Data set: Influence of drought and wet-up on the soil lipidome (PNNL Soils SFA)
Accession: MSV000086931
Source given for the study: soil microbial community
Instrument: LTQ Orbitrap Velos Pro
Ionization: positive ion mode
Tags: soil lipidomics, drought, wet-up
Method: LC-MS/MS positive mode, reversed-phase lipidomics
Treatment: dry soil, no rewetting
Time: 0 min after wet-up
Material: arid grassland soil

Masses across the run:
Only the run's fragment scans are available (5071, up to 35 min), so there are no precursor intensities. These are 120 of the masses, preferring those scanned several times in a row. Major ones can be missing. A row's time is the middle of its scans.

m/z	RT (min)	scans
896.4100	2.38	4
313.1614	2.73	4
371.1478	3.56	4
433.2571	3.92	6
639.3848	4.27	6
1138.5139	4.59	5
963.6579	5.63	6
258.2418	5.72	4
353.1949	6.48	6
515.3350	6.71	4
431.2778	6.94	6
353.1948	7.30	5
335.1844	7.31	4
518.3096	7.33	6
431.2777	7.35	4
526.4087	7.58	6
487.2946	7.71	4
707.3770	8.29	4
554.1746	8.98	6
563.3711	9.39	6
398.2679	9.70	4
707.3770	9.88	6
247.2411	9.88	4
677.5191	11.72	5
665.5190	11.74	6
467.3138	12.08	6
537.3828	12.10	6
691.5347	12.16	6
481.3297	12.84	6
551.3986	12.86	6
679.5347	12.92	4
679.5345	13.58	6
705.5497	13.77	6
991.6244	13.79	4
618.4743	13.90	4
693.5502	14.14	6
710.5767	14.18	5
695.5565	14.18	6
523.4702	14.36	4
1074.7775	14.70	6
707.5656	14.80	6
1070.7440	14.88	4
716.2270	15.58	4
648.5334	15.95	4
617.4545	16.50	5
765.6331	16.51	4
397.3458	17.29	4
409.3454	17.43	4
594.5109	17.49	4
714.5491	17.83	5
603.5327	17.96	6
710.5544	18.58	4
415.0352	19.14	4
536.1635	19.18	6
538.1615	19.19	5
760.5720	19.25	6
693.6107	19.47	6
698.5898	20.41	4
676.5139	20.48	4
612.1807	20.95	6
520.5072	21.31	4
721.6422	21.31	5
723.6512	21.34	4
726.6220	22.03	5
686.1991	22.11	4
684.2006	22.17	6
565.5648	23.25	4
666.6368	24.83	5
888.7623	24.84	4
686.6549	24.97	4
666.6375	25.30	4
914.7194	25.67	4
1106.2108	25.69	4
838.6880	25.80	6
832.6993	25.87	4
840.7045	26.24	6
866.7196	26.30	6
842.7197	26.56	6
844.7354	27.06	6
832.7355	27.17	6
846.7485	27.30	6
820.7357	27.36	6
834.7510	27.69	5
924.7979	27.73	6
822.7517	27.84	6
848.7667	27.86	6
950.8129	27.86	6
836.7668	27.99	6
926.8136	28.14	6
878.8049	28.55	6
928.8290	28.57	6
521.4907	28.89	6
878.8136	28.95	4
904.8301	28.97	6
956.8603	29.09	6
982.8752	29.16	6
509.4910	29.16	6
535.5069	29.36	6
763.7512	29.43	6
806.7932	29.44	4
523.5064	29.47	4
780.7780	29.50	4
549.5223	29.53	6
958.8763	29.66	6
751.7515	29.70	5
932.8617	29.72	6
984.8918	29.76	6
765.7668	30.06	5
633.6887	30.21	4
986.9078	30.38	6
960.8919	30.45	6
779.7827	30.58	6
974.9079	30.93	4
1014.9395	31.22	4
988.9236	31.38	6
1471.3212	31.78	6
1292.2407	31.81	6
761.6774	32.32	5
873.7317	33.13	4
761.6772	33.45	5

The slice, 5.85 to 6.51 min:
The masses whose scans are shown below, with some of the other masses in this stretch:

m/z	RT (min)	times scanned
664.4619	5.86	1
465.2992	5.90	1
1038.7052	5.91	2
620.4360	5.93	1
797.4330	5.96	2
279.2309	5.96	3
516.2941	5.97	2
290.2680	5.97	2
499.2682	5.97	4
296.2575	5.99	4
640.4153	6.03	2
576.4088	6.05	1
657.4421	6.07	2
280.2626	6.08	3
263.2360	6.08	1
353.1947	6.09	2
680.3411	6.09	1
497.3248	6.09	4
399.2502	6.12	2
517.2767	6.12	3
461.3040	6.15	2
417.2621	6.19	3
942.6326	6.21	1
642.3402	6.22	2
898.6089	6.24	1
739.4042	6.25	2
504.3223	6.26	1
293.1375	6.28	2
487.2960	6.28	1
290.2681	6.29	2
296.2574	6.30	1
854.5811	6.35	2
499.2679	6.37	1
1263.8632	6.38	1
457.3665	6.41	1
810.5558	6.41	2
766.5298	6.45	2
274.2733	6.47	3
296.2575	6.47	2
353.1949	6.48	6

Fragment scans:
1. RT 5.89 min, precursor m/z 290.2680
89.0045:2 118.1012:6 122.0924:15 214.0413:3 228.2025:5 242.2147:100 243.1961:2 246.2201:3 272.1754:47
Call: Tentative composition C16H36NO3+. A better scan would help confirm this. Much of the strong signal is not assigned to this ion.

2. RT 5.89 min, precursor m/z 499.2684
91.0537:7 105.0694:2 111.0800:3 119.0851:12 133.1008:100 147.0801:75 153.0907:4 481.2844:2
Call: Tentative composition C29H39O7+. (p = 0.63).
Peak assignments: 147.0801 = C10H11O+; 133.1008 = C10H13+; 119.0851 = C9H11+; 91.0537 = C7H7+

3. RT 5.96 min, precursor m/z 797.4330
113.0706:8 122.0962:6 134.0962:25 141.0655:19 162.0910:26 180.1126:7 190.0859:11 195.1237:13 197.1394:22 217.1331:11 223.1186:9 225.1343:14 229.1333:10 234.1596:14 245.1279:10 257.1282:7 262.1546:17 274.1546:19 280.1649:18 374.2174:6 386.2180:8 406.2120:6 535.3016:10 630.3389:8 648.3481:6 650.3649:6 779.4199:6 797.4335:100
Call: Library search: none. No confident formula. By mass alone: 141.0655 C6H9N2O2+, 134.0962 C9H12N+, 122.0962 C8H12N+, 113.0706 C5H9N2O+.

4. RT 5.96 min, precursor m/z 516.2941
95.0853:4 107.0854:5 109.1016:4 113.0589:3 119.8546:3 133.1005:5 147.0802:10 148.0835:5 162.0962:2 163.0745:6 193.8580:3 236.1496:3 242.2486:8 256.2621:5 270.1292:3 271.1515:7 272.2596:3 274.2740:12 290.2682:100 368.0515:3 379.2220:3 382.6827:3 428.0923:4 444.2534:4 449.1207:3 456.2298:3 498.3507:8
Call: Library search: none. No confident formula. By mass alone: 133.1005 C10H13+, 107.0854 C8H11+.

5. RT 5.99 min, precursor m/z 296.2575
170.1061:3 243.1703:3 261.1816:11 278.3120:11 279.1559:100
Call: Composition C18H34NO2+; not identified further. A better scan would help confirm this. Much of the strong signal is not assigned to this ion.

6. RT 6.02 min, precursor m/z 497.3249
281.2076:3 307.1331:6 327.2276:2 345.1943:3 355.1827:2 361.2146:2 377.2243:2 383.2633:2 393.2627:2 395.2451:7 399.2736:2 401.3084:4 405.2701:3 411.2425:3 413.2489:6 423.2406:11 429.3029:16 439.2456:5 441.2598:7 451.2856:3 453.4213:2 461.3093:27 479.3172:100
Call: Composition C31H45O5+; not identified further. A better scan would help confirm this.

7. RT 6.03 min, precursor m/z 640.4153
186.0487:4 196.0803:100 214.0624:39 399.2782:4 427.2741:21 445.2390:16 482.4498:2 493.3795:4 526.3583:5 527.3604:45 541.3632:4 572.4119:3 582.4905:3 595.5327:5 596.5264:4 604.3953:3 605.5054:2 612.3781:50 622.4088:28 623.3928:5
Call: [M+H]+ of C33H57N3O9; best candidate, uncertain: Enniatin B, CC(C)C1OC(=O)C(C(C)C)N(C)C(=O)C(C(C)C)OC(=O)C(C(C)C)N(C)C(=O)C(C(C)C)OC(=O)C(C(C)C)N(C)C1=O. A better scan would help confirm this. (p = 0.59).
Structure candidates for C33H57N3O9 [M+H]+, most likely first: 0.59 Enniatin B, CC(C)C1OC(=O)C(C(C)C)N(C)C(=O)C(C(C)C)OC(=O)C(C(C)C)N(C)C(=O)C(C(C)C)OC(=O)C(C(C)C)N(C)C1=O; 0.05 CCC(C)C1OC(=O)C(C(C)C)NC(=O)C(C(C)C)OC(=O)C(C(C)C)N(C)C(=O)C(C(C)C)OC(=O)C(C(C)C)N(C)C1=O; 0.05 CCCC1OC(=O)C(C(C)C)N(C)C(=O)C(CCC)OC(=O)C(C(C)C)N(C)C(=O)C(CCC)OC(=O)C(C(C)C)N(C)C1=O; 0.31 none of these
Peak assignments: 527.3604 = C32H49NO5+•; 445.2390 = C20H35N3O8+•; 214.0624 = C13H10O3+•; 196.0803 = C6H14NO6+

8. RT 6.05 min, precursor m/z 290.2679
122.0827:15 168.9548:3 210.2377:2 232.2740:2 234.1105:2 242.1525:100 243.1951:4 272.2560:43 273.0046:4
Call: Tentative composition C16H36NO3+. A better scan would help confirm this. Much of the strong signal is not assigned to this ion.

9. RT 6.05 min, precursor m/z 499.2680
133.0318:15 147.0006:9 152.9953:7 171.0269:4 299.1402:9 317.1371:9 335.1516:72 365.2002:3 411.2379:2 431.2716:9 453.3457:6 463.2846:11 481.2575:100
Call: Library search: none. No confident formula. Precursor loses H2O to 481.2575.

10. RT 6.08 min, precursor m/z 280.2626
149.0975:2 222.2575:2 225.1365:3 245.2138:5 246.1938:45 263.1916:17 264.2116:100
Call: Composition C18H34NO+; not identified further. A better scan would help confirm this. Much of the strong signal is not assigned to this ion.

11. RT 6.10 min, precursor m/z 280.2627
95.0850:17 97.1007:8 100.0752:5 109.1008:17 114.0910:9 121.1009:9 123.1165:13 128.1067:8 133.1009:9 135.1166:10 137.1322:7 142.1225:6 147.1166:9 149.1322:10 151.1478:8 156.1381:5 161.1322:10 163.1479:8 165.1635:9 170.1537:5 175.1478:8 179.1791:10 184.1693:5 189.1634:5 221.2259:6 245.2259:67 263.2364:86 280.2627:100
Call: Tentatively the lipid FA 18:2 amide (C18H33NO, [M+H]+). (p = 0.68).
Peak assignments: 280.2627 = precursor; 263.2364 = C18H31O+ loss of NH3; 245.2259 = C18H29+ loss of H2O + NH3; 221.2259 = C16H29+ loss of C2H5NO; 184.1693 = C11H22NO+ loss of C7H12; 179.1791 = C13H23+ loss of C5H11NO; 170.1537 = C10H20NO+ loss of C8H14; 165.1635 = C12H21+ loss of C6H13NO; 163.1479 = C12H19+ loss of C6H15NO; 156.1381 = C9H18NO+ loss of C9H16; 151.1478 = C11H19+ loss of C7H15NO; 149.1322 = C11H17+ loss of C7H17NO; 147.1166 = C11H15+; 142.1225 = C8H16NO+ loss of C10H18; 137.1322 = C10H17+ loss of C8H17NO; 135.1166 = C10H15+ loss of C8H19NO; 133.1009 = C10H13+; 128.1067 = C7H14NO+ loss of C11H20; 123.1165 = C9H15+ loss of C9H19NO; 121.1009 = C9H13+ loss of C9H21NO; 114.0910 = C6H12NO+ loss of C12H22; 109.1008 = C8H13+ loss of C10H21NO; 100.0752 = C5H10NO+ loss of C13H24; 97.1007 = C7H13+ loss of C11H21NO; 95.0850 = C7H11+ loss of C11H23NO

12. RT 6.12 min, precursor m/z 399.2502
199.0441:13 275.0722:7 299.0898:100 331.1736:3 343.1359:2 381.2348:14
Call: Composition C18H40O7P+; not identified further. A better scan would help confirm this. Much of the strong signal is not assigned to this ion.

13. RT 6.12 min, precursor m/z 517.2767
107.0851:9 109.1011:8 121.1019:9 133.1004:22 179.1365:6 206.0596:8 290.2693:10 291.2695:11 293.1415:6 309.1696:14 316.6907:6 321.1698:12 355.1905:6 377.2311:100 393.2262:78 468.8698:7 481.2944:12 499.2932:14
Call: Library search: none. No confident formula. By mass alone: 133.1004 C10H13+, 109.1011 C8H13+, 107.0851 C8H11+.

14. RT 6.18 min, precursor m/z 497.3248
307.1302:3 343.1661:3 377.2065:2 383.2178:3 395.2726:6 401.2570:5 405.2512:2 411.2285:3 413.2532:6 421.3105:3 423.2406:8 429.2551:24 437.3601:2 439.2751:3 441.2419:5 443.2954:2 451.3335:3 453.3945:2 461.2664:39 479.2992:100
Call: Composition C31H45O5+; not identified further. A better scan would help confirm this. Much of the strong signal is not assigned to this ion.

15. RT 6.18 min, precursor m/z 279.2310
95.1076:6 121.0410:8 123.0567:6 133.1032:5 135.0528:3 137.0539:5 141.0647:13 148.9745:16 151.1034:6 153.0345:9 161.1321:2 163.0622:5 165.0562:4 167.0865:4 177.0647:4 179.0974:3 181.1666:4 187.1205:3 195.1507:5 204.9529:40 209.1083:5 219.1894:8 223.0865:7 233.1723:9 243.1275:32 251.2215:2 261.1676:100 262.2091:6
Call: Tentative composition C18H31O2+. This ion alone may not settle the call. Much of the strong signal is not assigned to this ion.

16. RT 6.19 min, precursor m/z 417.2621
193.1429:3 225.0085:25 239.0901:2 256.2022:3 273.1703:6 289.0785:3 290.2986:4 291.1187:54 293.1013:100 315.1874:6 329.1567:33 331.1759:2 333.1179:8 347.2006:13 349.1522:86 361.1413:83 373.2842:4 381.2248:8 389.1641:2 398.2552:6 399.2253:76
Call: Composition C25H37O5+; not identified further. A better scan would help confirm this. Much of the strong signal is not assigned to this ion.

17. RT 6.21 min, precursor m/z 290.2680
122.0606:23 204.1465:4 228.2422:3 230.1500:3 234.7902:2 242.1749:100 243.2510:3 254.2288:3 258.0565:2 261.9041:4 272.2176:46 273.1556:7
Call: Tentative composition C16H36NO3+. A better scan would help confirm this. Much of the strong signal is not assigned to this ion.

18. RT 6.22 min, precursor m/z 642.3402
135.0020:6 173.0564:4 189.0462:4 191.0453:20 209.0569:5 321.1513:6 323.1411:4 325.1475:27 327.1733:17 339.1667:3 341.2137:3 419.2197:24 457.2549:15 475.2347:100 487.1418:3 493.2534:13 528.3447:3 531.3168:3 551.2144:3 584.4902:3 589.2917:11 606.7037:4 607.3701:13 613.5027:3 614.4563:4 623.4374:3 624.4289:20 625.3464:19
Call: Composition C39H48NO7+; not identified further. (p = 0.95). Class: Benzene and substituted derivatives. A better scan would help confirm this.
Peak assignments: 589.2917 = C39H41O5+ loss of 2 H2O + NH3; 493.2534 = C37H33O+; 475.2347 = C29H33NO5+•; 457.2549 = C27H37O6+ loss of C12H11NO; 419.2197 = C27H31O4+; 327.1733 = C24H23O+; 323.1411 = C24H19O+

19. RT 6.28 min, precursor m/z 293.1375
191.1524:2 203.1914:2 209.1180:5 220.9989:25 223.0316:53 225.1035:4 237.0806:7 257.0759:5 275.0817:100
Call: Composition C16H21O5+; not identified further. A better scan would help confirm this. Much of the strong signal is not assigned to this ion.

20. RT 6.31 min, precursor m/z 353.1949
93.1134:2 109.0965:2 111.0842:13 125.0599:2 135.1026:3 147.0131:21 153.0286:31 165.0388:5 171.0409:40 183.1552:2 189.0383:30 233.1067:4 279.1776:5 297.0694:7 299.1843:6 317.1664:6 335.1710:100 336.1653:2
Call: Composition C19H29O6+; not identified further. A better scan would help confirm this. Much of the strong signal is not assigned to this ion.

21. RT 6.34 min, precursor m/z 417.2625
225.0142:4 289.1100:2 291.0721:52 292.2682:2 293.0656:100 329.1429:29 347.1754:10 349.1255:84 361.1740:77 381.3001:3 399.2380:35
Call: Composition C25H37O5+; not identified further. A better scan would help confirm this. Much of the strong signal is not assigned to this ion.

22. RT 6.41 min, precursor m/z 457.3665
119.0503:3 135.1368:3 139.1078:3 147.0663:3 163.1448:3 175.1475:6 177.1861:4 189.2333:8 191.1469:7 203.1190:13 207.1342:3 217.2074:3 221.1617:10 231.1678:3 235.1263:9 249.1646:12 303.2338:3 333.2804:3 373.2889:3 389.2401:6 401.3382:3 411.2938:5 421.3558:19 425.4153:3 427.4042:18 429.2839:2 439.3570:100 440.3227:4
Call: C30H49O3+; most likely C30H48O3 as [M+H]+. No structure assigned. (p = 0.71).
Peak assignments: 439.3570 = C30H47O2+ loss of H2O; 175.1475 = C13H19+

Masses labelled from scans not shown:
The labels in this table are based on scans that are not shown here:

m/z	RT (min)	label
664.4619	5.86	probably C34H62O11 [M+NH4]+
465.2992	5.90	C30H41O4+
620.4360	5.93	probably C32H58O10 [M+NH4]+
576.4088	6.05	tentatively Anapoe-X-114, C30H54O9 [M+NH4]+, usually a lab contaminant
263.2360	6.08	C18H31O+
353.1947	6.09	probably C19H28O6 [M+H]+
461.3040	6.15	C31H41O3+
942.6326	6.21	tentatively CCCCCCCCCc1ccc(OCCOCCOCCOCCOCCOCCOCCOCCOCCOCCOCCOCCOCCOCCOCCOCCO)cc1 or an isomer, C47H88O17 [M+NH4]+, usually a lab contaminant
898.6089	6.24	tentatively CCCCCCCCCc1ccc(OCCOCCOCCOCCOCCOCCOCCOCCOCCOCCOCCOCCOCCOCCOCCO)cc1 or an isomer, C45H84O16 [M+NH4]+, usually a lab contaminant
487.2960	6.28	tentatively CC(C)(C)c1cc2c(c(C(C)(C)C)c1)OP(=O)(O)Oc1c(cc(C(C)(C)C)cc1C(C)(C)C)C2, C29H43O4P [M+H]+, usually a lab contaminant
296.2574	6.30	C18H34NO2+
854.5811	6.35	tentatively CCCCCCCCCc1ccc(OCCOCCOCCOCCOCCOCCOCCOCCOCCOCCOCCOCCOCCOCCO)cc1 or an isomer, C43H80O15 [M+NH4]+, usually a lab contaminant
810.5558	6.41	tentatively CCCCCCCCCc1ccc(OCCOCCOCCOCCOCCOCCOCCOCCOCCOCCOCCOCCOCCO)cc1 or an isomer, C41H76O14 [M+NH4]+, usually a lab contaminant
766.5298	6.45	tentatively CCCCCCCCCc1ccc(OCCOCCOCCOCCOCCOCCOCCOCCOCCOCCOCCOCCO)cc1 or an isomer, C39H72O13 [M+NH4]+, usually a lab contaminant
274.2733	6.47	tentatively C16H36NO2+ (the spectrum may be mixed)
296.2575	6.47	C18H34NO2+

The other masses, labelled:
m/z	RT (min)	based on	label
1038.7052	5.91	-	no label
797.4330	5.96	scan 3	no label
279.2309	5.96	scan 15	tentatively C18H31O2+ (the spectrum may be mixed)
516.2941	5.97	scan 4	no label
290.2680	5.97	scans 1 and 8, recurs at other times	tentatively C16H36NO3+ (the spectrum may be mixed) (perhaps background, or a peak's tail)
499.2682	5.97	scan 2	tentatively C29H39O7+
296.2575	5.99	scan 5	probably C18H34NO2+ (the spectrum may be mixed)
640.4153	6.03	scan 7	tentatively Enniatin B, C33H57N3O9 [M+H]+
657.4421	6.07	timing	probably [M+NH4]+ of the molecule that gives 640.4153 (tentatively Enniatin B)
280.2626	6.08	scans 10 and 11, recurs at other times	tentatively FA 18:2 amide, C18H33NO [M+H]+ (perhaps background, or a peak's tail)
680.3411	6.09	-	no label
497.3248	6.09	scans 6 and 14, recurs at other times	probably C31H45O5+ (perhaps background, or a peak's tail)
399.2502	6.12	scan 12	probably C18H40O7P+ (the spectrum may be mixed)
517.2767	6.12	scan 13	no label
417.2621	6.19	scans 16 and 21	probably C25H37O5+ (the spectrum may be mixed)
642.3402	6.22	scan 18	probably C39H48NO7+
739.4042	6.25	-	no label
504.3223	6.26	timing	probably [M+NH4]+ of the molecule that gives 487.2960 (C29H43O4P), usually a lab contaminant
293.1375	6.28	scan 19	probably C16H21O5+ (the spectrum may be mixed)
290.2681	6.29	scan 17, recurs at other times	tentatively C16H36NO3+ (the spectrum may be mixed) (perhaps background, or a peak's tail)
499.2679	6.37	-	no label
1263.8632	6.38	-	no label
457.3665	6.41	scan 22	probably C30H48O3 [M+H]+
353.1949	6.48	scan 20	probably C19H29O6+ (the spectrum may be mixed)

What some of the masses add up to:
- At 6.03 min, 2 masses probably come from one molecule, tentatively Enniatin B (C33H57N3O9): 640.4153 [M+H]+ and 657.4421 [M+NH4]+.
- At 6.28 min, 2 masses probably come from one molecule, tentatively CC(C)(C)c1cc2c(c(C(C)(C)C)c1)OP(=O)(O)Oc1c(cc(C(C)(C)C)cc1C(C)(C)C)C2 (C29H43O4P), usually a lab contaminant: 487.2960 [M+H]+ and 504.3223 [M+NH4]+.